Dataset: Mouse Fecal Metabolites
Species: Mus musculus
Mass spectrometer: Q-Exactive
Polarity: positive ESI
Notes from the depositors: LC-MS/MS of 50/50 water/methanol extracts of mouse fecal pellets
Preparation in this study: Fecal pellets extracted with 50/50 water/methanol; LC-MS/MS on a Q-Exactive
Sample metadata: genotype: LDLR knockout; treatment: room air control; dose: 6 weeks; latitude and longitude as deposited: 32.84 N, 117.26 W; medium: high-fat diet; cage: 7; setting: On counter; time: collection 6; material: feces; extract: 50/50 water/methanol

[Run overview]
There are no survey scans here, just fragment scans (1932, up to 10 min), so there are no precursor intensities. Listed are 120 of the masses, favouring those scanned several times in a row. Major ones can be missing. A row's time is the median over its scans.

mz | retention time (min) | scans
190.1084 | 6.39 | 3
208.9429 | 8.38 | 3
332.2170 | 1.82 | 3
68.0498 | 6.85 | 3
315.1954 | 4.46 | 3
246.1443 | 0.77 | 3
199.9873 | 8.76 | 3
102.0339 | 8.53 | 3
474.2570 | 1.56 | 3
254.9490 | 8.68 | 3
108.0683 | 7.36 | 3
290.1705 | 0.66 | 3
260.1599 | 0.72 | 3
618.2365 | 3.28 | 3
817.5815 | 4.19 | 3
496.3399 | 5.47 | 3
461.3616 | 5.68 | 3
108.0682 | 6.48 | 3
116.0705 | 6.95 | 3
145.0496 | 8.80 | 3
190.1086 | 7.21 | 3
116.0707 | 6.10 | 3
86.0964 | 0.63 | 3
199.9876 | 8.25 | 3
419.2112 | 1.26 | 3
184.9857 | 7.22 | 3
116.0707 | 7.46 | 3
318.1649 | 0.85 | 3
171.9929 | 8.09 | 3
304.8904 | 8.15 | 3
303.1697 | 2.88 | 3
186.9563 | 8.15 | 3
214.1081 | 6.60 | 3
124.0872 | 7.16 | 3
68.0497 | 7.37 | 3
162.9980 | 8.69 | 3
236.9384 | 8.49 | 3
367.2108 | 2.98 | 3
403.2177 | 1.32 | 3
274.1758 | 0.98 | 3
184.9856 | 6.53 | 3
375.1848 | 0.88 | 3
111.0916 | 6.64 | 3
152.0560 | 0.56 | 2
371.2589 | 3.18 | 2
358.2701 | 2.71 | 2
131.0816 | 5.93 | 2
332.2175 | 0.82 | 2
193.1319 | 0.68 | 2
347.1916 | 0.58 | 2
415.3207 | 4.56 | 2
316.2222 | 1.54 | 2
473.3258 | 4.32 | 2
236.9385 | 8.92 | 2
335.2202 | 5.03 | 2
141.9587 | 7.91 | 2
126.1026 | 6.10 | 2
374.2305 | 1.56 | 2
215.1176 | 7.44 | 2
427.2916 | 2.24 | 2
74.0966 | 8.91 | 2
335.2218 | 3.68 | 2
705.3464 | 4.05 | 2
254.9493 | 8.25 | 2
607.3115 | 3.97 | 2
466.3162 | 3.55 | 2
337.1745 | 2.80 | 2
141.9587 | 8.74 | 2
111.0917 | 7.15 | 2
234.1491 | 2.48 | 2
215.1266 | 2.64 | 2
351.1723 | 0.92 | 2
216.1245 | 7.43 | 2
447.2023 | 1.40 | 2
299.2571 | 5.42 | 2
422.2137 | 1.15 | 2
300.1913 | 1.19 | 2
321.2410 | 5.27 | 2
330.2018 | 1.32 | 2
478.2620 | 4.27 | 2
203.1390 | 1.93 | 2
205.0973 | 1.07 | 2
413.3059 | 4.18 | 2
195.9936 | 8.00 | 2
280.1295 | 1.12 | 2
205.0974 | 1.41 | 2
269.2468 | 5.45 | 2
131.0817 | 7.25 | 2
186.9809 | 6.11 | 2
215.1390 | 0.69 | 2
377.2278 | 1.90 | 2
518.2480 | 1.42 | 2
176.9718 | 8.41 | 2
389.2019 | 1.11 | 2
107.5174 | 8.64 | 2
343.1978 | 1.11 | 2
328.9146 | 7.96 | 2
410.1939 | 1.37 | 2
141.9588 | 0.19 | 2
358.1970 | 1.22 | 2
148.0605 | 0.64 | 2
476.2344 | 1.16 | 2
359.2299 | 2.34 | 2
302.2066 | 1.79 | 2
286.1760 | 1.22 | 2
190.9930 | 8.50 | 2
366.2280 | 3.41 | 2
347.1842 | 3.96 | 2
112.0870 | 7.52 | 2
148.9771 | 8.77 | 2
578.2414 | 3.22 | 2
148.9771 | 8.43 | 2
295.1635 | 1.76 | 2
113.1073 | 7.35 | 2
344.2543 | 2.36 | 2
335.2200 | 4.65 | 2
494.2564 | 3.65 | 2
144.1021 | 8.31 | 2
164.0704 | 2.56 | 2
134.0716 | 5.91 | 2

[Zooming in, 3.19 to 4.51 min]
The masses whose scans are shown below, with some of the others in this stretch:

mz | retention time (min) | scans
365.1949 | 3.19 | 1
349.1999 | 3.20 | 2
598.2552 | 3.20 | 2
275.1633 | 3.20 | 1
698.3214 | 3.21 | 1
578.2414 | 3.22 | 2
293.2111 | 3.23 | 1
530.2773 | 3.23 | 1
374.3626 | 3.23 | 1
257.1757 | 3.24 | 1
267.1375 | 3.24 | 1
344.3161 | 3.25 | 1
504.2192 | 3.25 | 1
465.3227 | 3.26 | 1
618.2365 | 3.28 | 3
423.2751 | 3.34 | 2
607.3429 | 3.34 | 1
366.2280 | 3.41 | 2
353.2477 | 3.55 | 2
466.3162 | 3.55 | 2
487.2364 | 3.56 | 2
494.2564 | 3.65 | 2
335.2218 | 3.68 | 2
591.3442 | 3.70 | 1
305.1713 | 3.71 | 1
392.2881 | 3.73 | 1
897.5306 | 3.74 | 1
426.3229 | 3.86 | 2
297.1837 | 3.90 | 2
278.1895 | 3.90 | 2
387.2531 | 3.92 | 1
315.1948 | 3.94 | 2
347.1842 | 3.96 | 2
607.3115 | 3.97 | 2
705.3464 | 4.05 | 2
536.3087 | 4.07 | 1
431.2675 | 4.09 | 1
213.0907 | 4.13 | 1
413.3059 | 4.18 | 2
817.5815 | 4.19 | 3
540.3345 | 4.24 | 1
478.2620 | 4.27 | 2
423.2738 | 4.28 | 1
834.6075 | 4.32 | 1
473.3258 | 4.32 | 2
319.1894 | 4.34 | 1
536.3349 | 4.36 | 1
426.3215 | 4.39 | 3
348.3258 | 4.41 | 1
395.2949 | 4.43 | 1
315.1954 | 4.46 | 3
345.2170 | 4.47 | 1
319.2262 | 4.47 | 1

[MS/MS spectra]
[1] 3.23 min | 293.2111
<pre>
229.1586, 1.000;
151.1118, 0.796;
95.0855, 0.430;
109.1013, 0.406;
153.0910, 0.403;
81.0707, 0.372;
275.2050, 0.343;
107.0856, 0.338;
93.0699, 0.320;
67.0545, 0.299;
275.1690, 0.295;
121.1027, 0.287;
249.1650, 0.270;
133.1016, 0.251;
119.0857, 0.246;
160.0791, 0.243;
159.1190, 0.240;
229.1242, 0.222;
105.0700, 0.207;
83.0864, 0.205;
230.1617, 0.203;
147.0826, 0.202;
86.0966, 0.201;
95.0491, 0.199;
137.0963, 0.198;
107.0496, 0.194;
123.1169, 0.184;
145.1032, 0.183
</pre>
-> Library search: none. No formula scored well. Fragments with one fitting formula: 133.1016 C10H13+, 123.1169 C9H15+, 119.0857 C9H11+, 109.1013 C8H13+, 107.0856 C8H11+, 107.0496 C7H7O+, 105.0700 C8H9+, 95.0855 C7H11+, 93.0699 C7H9+, 86.0966 C5H12N+, 83.0864 C6H11+, 81.0707 C6H9+, 67.0545 C5H7+. Possible markers: 86.0966 (leucine or isoleucine immonium).

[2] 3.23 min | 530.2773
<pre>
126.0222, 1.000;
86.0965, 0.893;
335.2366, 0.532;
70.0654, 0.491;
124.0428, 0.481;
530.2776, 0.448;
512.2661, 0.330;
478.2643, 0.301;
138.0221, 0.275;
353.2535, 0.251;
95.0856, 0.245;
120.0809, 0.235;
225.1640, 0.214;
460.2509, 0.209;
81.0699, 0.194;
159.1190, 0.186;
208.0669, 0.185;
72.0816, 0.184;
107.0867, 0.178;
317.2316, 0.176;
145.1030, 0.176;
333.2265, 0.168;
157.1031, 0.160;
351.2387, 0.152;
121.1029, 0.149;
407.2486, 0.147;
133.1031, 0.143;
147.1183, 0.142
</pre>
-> Best ion formula, uncertain: C26H44NO8S+. This scan alone may not settle the call. (p = 0.78).
Peaks: 70.0654 C4H8N+; 72.0816 C4H10N+; 81.0699 C6H9+; 86.0965 C5H12N+; 95.0856 C7H11+; 120.0809 C8H10N+; 124.0428 C3H10NO2S+; 126.0222 C2H8NO3S+; 138.0221 C3H8NO3S+; 225.1640 C17H21+; 335.2366 C24H31O+; 351.2387 C17H35O7+ (loss of C9H9NOS); 353.2535 C17H37O7+ (loss of C9H7NOS); 512.2661 C26H42NO7S+ (loss of H2O); 530.2776 C26H44NO8S+ (precursor)

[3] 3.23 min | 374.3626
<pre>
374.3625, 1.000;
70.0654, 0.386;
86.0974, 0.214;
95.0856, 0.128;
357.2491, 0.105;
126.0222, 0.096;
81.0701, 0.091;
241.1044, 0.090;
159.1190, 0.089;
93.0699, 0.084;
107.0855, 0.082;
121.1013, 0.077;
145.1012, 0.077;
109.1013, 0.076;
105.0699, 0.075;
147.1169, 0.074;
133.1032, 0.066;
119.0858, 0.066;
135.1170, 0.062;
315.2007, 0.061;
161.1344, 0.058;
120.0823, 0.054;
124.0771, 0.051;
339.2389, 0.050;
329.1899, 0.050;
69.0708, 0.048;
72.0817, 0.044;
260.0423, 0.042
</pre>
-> Best ion formula, uncertain: C22H48NO3+. This spectrum alone may not be enough to confirm it. (p = 0.51).
Peaks: 69.0708 C5H9+; 70.0654 C4H8N+; 72.0817 C4H10N+; 81.0701 C6H9+; 86.0974 C5H12N+; 93.0699 C7H9+; 95.0856 C7H11+; 105.0699 C8H9+; 107.0855 C8H11+; 109.1013 C8H13+; 119.0858 C9H11+; 121.1013 C9H13+; 135.1170 C10H15+; 147.1169 C11H15+; 374.3625 C22H48NO3+ (precursor)
Candidates for C22H47NO3 [M+H]+, with the chance of each: 0.27 2-[hexadecyl-[2-(2-hydroxyethoxy)ethyl]amino]ethanol, CCCCCCCCCCCCCCCCN(CCO)CCOCCO; 0.73 other

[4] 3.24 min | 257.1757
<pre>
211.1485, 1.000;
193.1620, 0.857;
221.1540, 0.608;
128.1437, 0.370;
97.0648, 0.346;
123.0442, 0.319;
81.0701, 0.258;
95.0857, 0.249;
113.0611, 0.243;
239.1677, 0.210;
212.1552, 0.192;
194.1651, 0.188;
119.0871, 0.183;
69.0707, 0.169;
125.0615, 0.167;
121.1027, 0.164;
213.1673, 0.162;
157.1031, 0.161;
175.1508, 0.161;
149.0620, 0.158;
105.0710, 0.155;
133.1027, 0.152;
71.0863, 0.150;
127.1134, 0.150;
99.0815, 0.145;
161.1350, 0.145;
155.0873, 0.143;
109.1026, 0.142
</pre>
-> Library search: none. No formula scored well. Losses from the precursor: 2 H2O to 221.1540, CH3NO to 212.1552. Fragments with one fitting formula: 128.1437 C8H18N+, 99.0815 C6H11O+, 95.0857 C7H11+, 81.0701 C6H9+, 71.0863 C5H11+, 69.0707 C5H9+.

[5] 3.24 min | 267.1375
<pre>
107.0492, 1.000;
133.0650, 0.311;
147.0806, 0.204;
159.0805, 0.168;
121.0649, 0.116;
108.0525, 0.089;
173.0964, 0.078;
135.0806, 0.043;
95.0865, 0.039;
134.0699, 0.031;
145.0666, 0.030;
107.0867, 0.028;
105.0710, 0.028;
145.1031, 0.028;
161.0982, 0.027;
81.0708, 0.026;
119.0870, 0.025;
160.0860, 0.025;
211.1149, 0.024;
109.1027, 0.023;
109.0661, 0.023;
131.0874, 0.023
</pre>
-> C18H19O2+; most likely C18H18O2 as [M+H]+. No structure assigned. (p = 0.78).
Peaks: 107.0492 C7H7O+ (loss of C11H12O); 121.0649 C8H9O+ (loss of C10H10O); 133.0650 C9H9O+ (loss of C9H10O); 135.0806 C9H11O+ (loss of C9H8O); 147.0806 C10H11O+ (loss of C8H8O); 159.0805 C11H11O+ (loss of C7H8O); 173.0964 C12H13O+ (loss of C6H6O)
Candidates for C18H18O2 [M+H]+, with the chance of each: 0.08 4b,5,6,10b,11,12-hexahydrochrysene-2,8-diol, Oc1ccc2c(c1)CCC1c3ccc(O)cc3CCC21; 0.05 Oc1ccc2c(c1)CCC1(C2)Cc2ccc(O)cc2C1; 0.04 Oc1ccc2c(c1)CC1(CC2)Cc2ccc(O)cc2C1; 0.83 other

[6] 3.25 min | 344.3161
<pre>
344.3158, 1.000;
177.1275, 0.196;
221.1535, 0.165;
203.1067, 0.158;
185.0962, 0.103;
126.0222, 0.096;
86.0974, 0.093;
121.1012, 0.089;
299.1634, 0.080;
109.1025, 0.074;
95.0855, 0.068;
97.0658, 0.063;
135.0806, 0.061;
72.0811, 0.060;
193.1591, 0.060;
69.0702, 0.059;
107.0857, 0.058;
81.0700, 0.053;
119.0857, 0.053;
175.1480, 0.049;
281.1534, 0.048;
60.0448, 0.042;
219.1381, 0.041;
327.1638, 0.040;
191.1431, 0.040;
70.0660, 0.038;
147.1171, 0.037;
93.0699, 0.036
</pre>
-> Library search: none. No formula scored well. Fragments with one fitting formula: 121.1012 C9H13+, 119.0857 C9H11+, 107.0857 C8H11+, 97.0658 C6H9O+, 95.0855 C7H11+, 93.0699 C7H9+, 86.0974 C5H12N+, 81.0700 C6H9+, 72.0811 C4H10N+, 70.0660 C4H8N+, 69.0702 C5H9+, 60.0448 C2H6NO+. Possible markers: 86.0974 (leucine or isoleucine immonium), 70.0660 (proline immonium).

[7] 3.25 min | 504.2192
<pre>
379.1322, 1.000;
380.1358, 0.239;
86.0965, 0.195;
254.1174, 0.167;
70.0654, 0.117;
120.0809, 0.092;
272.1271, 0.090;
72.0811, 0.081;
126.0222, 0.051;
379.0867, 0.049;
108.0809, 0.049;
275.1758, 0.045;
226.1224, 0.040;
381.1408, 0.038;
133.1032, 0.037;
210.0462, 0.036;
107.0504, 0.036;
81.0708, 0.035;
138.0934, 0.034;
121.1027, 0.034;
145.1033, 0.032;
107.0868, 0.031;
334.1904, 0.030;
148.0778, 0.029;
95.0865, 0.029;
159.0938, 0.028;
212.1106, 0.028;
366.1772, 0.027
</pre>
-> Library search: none. No formula scored well. Fragments with one fitting formula: 120.0809 C8H10N+, 86.0965 C5H12N+, 72.0811 C4H10N+, 70.0654 C4H8N+. Possible markers: 86.0965 (leucine or isoleucine immonium).

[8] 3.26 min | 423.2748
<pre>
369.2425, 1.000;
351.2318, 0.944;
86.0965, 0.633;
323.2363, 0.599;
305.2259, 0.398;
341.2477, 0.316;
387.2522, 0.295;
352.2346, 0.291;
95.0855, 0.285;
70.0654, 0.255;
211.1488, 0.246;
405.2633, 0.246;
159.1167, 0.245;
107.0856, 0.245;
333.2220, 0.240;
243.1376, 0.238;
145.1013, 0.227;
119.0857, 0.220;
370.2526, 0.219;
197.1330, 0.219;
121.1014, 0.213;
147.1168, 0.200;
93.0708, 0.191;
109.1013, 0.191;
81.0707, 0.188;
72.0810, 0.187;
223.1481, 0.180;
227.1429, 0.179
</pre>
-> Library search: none. Formula candidates: C25H35N4O2+, score 0.49. Losses from the precursor: H2O to 405.2633, 2 H2O to 387.2522, 3 H2O to 369.2425. Fragments with one fitting formula: 159.1167 C12H15+, 147.1168 C11H15+, 145.1013 C11H13+, 121.1014 C9H13+, 119.0857 C9H11+, 109.1013 C8H13+, 107.0856 C8H11+, 95.0855 C7H11+, 93.0708 C7H9+, 86.0965 C5H12N+, 81.0707 C6H9+, 72.0810 C4H10N+, 70.0654 C4H8N+. Possible markers: 86.0965 (leucine or isoleucine immonium), 70.0654 (proline immonium).

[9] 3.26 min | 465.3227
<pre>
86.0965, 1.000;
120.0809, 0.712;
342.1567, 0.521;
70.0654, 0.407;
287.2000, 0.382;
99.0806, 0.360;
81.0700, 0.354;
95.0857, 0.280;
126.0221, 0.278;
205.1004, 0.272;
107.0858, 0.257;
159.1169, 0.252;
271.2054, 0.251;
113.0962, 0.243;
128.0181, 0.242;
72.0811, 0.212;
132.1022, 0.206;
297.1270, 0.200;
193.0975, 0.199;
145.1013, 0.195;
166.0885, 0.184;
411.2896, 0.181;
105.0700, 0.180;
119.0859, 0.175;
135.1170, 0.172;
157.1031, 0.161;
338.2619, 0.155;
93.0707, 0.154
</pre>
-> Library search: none. No formula scored well. Losses from the precursor: 3 H2O to 411.2896. Fragments with one fitting formula: 159.1169 C12H15+, 145.1013 C11H13+, 135.1170 C10H15+, 120.0809 C8H10N+, 119.0859 C9H11+, 107.0858 C8H11+, 105.0700 C8H9+, 95.0857 C7H11+, 93.0707 C7H9+, 86.0965 C5H12N+, 81.0700 C6H9+, 72.0811 C4H10N+, 70.0654 C4H8N+. Possible markers: 120.0809 (phenylalanine immonium), 86.0965 (leucine or isoleucine immonium), 70.0654 (proline immonium).

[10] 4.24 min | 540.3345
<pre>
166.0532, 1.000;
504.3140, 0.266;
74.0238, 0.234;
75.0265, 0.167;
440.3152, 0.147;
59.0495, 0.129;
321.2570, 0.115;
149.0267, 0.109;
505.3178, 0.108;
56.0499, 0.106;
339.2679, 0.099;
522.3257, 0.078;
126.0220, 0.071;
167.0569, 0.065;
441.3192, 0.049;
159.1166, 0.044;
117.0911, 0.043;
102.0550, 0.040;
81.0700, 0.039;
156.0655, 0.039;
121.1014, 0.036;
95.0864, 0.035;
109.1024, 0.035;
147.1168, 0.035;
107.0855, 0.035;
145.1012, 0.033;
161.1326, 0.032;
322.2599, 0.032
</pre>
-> Best ion formula, uncertain: C29H50NO6S+. (p = 0.54).
Peaks: 56.0499 C3H6N+; 59.0495 C3H7O+; 74.0238 C2H4NO2+; 75.0265 C3H7S+; 102.0550 C4H8NO2+; 117.0911 C6H13O2+; 126.0220 C2H8NO3S+; 149.0267 C5H9O3S+; 159.1166 C12H15+; 166.0532 C5H12NO3S+; 339.2679 C24H35O+; 440.3152 C28H42NO3+; 504.3140 C29H46NO4S+ (loss of 2 H2O); 522.3257 C29H48NO5S+ (loss of H2O)

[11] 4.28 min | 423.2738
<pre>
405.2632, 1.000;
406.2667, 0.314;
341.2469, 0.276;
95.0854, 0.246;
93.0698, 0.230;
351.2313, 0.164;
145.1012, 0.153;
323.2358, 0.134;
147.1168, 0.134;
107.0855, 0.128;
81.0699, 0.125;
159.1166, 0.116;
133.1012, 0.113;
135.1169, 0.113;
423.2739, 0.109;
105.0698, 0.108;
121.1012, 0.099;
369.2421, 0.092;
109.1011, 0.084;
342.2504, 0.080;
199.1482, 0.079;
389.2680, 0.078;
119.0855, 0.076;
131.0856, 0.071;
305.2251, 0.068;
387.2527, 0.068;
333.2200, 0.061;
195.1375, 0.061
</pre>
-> C24H39O6+; most likely C24H38O6 as [M+H]+. No structure assigned. (p = 0.95).
Peaks: 81.0699 C6H9+; 93.0698 C7H9+; 95.0854 C7H11+; 105.0698 C8H9+; 107.0855 C8H11+; 109.1011 C8H13+; 119.0855 C9H11+; 121.1012 C9H13+; 131.0856 C10H11+; 133.1012 C10H13+; 135.1169 C10H15+; 145.1012 C11H13+; 147.1168 C11H15+; 159.1166 C12H15+; 195.1375 C12H19O2+; 199.1482 C15H19+; 305.2251 C23H29+; 323.2358 C23H31O+; 333.2200 C24H29O+; 341.2469 C23H33O2+; 351.2313 C24H31O2+; 369.2421 C24H33O3+ (loss of 3 H2O); 387.2527 C24H35O4+ (loss of 2 H2O); 405.2632 C24H37O5+ (loss of H2O); 423.2739 C24H39O6+ (precursor)

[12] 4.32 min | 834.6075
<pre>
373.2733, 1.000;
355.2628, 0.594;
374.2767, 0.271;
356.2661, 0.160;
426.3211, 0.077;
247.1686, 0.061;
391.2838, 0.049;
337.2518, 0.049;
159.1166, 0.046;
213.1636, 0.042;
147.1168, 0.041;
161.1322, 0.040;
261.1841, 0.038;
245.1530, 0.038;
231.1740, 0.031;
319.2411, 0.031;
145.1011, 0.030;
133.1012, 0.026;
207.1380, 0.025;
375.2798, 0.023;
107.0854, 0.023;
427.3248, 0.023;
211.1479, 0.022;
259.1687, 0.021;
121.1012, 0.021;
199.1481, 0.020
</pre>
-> The ion is C48H84NO10+. (p = 0.95).
Peaks: 147.1168 C11H15+; 159.1166 C12H15+; 161.1322 C12H17+; 213.1636 C16H21+; 247.1686 C16H23O2+; 337.2518 C24H33O+; 355.2628 C24H35O2+; 373.2733 C24H37O3+; 391.2838 C24H39O4+; 426.3211 C24H44NO5+

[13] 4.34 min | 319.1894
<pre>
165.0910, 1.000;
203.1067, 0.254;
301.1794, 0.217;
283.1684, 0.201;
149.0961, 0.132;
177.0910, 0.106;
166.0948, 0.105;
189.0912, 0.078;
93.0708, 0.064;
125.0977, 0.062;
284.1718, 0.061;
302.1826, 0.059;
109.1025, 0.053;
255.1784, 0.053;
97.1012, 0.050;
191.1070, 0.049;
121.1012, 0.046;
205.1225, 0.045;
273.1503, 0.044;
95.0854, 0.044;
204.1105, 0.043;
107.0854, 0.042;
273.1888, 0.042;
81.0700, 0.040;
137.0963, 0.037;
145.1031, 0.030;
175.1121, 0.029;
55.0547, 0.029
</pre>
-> The ion is C19H27O4+. (p = 1.00).
Peaks: 81.0700 C6H9+; 93.0708 C7H9+; 95.0854 C7H11+; 97.1012 C7H13+; 107.0854 C8H11+; 121.1012 C9H13+ (loss of C10H14O4); 149.0961 C10H13O+ (loss of C9H14O3); 165.0910 C10H13O2+ (loss of C9H14O2); 177.0910 C11H13O2+ (loss of C8H14O2); 189.0912 C12H13O2+ (loss of C7H14O2); 191.1070 C12H15O2+ (loss of C7H12O2); 203.1067 C13H15O2+ (loss of C6H12O2); 205.1225 C13H17O2+ (loss of C6H10O2); 273.1503 C17H21O3+ (loss of C2H6O); 283.1684 C19H23O2+ (loss of 2 H2O); 301.1794 C19H25O3+ (loss of H2O)

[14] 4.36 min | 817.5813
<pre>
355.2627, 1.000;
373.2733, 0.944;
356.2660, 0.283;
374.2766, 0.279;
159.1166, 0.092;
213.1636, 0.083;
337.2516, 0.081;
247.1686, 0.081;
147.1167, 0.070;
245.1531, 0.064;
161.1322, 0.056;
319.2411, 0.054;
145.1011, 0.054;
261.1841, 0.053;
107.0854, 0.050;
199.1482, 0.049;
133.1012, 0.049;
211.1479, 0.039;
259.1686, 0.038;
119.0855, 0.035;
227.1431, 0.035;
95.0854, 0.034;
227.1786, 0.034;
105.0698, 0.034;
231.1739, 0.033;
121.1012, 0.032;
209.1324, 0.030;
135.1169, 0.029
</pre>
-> The ion is C48H81O10+. (p = 1.00). Likely class: Steroids and steroid derivatives.
Peaks: 107.0854 C8H11+; 133.1012 C10H13+; 145.1011 C11H13+; 147.1167 C11H15+; 159.1166 C12H15+; 161.1322 C12H17+; 199.1482 C15H19+; 213.1636 C16H21+; 245.1531 C16H21O2+; 247.1686 C16H23O2+; 261.1841 C17H25O2+; 319.2411 C24H31+; 337.2516 C24H33O+; 355.2627 C24H35O2+; 373.2733 C24H37O3+

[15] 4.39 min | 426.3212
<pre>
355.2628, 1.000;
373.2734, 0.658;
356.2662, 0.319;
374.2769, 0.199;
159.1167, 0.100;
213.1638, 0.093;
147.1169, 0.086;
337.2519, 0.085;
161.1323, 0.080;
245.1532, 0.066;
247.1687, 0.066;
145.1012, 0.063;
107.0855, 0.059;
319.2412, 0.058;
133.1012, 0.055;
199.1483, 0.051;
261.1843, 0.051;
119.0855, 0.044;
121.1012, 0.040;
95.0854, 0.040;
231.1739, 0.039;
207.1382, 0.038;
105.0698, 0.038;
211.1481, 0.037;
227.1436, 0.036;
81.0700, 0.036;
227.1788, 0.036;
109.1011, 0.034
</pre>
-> Neutral formula C24H40O5 ([M+NH4]+); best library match cholic acid, SMILES CC(CCC(=O)O)C1CCC2C3C(O)CC4CC(O)CCC4(C)C3CC(O)C12C.
Peaks: 81.0700 C6H9+; 95.0854 C7H11+; 105.0698 C8H9+; 107.0855 C8H11+; 119.0855 C9H11+; 121.1012 C9H13+; 133.1012 C10H13+; 145.1012 C11H13+; 147.1169 C11H15+; 159.1167 C12H15+; 161.1323 C12H17+; 199.1483 C15H19+; 213.1638 C16H21+; 227.1436 C16H19O+; 227.1788 C17H23+; 337.2519 C24H33O+; 355.2628 C24H35O2+; 373.2734 C24H37O3+ (loss of 2 H2O + NH3)

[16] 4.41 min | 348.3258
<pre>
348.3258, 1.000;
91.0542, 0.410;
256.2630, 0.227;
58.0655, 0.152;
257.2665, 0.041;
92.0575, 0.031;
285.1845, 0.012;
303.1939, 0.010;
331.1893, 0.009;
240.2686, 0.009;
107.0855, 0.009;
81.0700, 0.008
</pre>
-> C23H42NO+; most likely C23H42NO as [M]+. No structure assigned. (p = 0.94).
Peaks: 58.0655 C3H8N+; 91.0542 C7H7+; 256.2630 C16H34NO+ (loss of C7H8); 348.3258 C23H42NO+ (precursor)
Candidates for C23H42NO [M]+, with the chance of each: 0.18 C[N+](C)(CCCCCCCCCCCCCCO)Cc1ccccc1 (in silico); 0.82 other

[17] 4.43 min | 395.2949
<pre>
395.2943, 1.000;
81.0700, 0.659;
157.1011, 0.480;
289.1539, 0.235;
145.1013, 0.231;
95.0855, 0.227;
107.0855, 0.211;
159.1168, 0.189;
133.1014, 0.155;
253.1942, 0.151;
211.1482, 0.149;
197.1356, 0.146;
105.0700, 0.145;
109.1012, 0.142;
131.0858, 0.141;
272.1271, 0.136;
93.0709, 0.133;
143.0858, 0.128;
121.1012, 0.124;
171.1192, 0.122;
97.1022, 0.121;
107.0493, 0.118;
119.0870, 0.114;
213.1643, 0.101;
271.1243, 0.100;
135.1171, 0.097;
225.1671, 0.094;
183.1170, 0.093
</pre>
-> The ion is C27H39O2+. (p = 1.00).
Peaks: 81.0700 C6H9+; 93.0709 C7H9+; 95.0855 C7H11+; 97.1022 C7H13+; 105.0700 C8H9+; 107.0493 C7H7O+; 107.0855 C8H11+; 109.1012 C8H13+; 121.1012 C9H13+; 131.0858 C10H11+; 133.1014 C10H13+; 135.1171 C10H15+; 143.0858 C11H11+; 145.1013 C11H13+; 157.1011 C12H13+; 159.1168 C12H15+; 183.1170 C14H15+; 211.1482 C16H19+ (loss of C11H20O2); 213.1643 C16H21+ (loss of C11H18O2); 253.1942 C19H25+ (loss of C8H14O2); 395.2943 C27H39O2+ (precursor)

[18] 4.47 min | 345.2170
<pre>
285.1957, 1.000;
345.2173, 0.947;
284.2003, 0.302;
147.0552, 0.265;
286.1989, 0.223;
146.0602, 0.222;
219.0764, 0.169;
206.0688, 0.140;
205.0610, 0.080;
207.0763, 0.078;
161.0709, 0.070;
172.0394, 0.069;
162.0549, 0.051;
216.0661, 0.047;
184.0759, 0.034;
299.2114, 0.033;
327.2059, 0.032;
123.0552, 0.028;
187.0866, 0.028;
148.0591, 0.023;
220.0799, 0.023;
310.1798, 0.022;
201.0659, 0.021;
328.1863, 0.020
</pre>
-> C20H29N2O3+; most likely C20H28N2O3 as [M+H]+. No structure assigned. (p = 0.86).
Peaks: 146.0602 C9H8NO+ (loss of C11H21NO2); 147.0552 C8H7N2O+ (loss of C12H22O2); 161.0709 C9H9N2O+ (loss of C11H20O2); 162.0549 C9H8NO2+ (loss of C11H21NO); 172.0394 C10H6NO2+ (loss of C10H23NO); 205.0610 C10H9N2O3+ (loss of C10H20); 206.0688 C10H10N2O3+•; 207.0763 C10H11N2O3+ (loss of C10H18); 216.0661 C12H10NO3+ (loss of C8H19N); 219.0764 C11H11N2O3+ (loss of C9H18); 284.2003 C19H26NO+ (loss of CH3NO2); 285.1957 C18H25N2O+ (loss of C2H4O2); 345.2173 C20H29N2O3+ (precursor)

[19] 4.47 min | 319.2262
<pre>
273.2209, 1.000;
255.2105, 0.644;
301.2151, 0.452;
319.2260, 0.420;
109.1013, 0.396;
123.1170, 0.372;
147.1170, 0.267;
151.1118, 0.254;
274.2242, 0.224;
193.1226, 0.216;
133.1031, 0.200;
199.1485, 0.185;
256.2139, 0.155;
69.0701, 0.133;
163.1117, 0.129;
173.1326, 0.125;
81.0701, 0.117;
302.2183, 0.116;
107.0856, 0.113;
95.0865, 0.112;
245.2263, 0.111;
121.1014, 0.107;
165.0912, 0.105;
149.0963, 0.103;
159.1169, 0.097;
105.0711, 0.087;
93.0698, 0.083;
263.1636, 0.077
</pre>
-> The ion is C20H31O3+. (p = 1.00).
Peaks: 69.0701 C5H9+; 81.0701 C6H9+; 93.0698 C7H9+; 95.0865 C7H11+; 107.0856 C8H11+; 109.1013 C8H13+; 121.1014 C9H13+ (loss of C11H18O3); 123.1170 C9H15+ (loss of C11H16O3); 147.1170 C11H15+ (loss of C9H16O3); 149.0963 C10H13O+ (loss of C10H18O2); 151.1118 C10H15O+ (loss of C10H16O2); 159.1169 C12H15+ (loss of C8H16O3); 163.1117 C11H15O+ (loss of C9H16O2); 165.0912 C10H13O2+ (loss of C10H18O); 173.1326 C13H17+ (loss of C7H14O3); 193.1226 C12H17O2+ (loss of C8H14O); 199.1485 C15H19+ (loss of C5H12O3); 245.2263 C18H29+ (loss of C2H2O3); 255.2105 C19H27+ (loss of CH2O2 + H2O); 263.1636 C16H23O3+ (loss of C4H8); 273.2209 C19H29O+ (loss of CH2O2); 301.2151 C20H29O2+ (loss of H2O); 319.2260 C20H31O3+ (precursor)

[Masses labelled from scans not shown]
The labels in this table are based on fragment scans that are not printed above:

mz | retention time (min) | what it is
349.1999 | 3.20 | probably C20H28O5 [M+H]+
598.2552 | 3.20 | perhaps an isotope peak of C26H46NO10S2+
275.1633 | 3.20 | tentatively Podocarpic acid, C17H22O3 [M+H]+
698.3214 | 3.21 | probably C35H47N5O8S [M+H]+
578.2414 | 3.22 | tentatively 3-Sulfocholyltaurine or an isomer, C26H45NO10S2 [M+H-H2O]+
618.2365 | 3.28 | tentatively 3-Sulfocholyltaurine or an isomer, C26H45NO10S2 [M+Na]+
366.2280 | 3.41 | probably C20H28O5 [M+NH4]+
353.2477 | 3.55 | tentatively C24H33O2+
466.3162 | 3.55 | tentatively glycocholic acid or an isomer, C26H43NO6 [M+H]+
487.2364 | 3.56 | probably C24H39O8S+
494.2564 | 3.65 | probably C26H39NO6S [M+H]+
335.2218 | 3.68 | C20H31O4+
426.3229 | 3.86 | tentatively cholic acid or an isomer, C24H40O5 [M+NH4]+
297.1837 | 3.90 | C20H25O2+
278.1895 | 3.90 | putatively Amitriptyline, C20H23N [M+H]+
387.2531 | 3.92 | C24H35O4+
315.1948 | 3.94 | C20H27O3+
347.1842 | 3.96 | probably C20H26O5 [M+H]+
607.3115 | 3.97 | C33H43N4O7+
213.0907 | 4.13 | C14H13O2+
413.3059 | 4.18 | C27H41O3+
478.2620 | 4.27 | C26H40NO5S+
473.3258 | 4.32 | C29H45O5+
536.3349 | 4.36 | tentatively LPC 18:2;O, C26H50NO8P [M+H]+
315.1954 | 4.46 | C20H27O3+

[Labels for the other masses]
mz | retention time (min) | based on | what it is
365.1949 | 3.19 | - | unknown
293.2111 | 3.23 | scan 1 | unknown
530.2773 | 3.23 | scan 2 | tentatively C26H44NO8S+
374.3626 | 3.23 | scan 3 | tentatively C22H48NO3+
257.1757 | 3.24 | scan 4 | unknown
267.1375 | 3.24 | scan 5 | probably C18H18O2 [M+H]+
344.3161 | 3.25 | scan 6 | unknown
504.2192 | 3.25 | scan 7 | unknown
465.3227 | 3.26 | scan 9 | unknown
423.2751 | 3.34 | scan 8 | unknown
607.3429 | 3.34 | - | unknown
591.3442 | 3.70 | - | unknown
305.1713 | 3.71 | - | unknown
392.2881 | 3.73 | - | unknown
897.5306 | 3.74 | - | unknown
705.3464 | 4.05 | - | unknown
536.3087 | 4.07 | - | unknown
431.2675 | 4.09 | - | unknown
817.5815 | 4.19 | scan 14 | C48H81O10+
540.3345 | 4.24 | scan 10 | tentatively C29H50NO6S+
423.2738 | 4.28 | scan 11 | probably C24H38O6 [M+H]+
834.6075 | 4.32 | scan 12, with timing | probably [2M+NH4]+ of the molecule that gives 426.3215 (putatively cholic acid)
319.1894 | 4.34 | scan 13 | C19H27O4+
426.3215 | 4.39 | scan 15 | putatively cholic acid, C24H40O5 [M+NH4]+
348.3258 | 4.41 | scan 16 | probably C23H42NO [M]+
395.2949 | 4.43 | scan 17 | C27H39O2+
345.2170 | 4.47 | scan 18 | probably C20H28N2O3 [M+H]+
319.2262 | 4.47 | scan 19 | C20H31O3+

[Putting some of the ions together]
- At 4.39 min, 2 masses probably come from one molecule, putatively cholic acid (C24H40O5): 426.3215 [M+NH4]+ and 834.6075 [2M+NH4]+.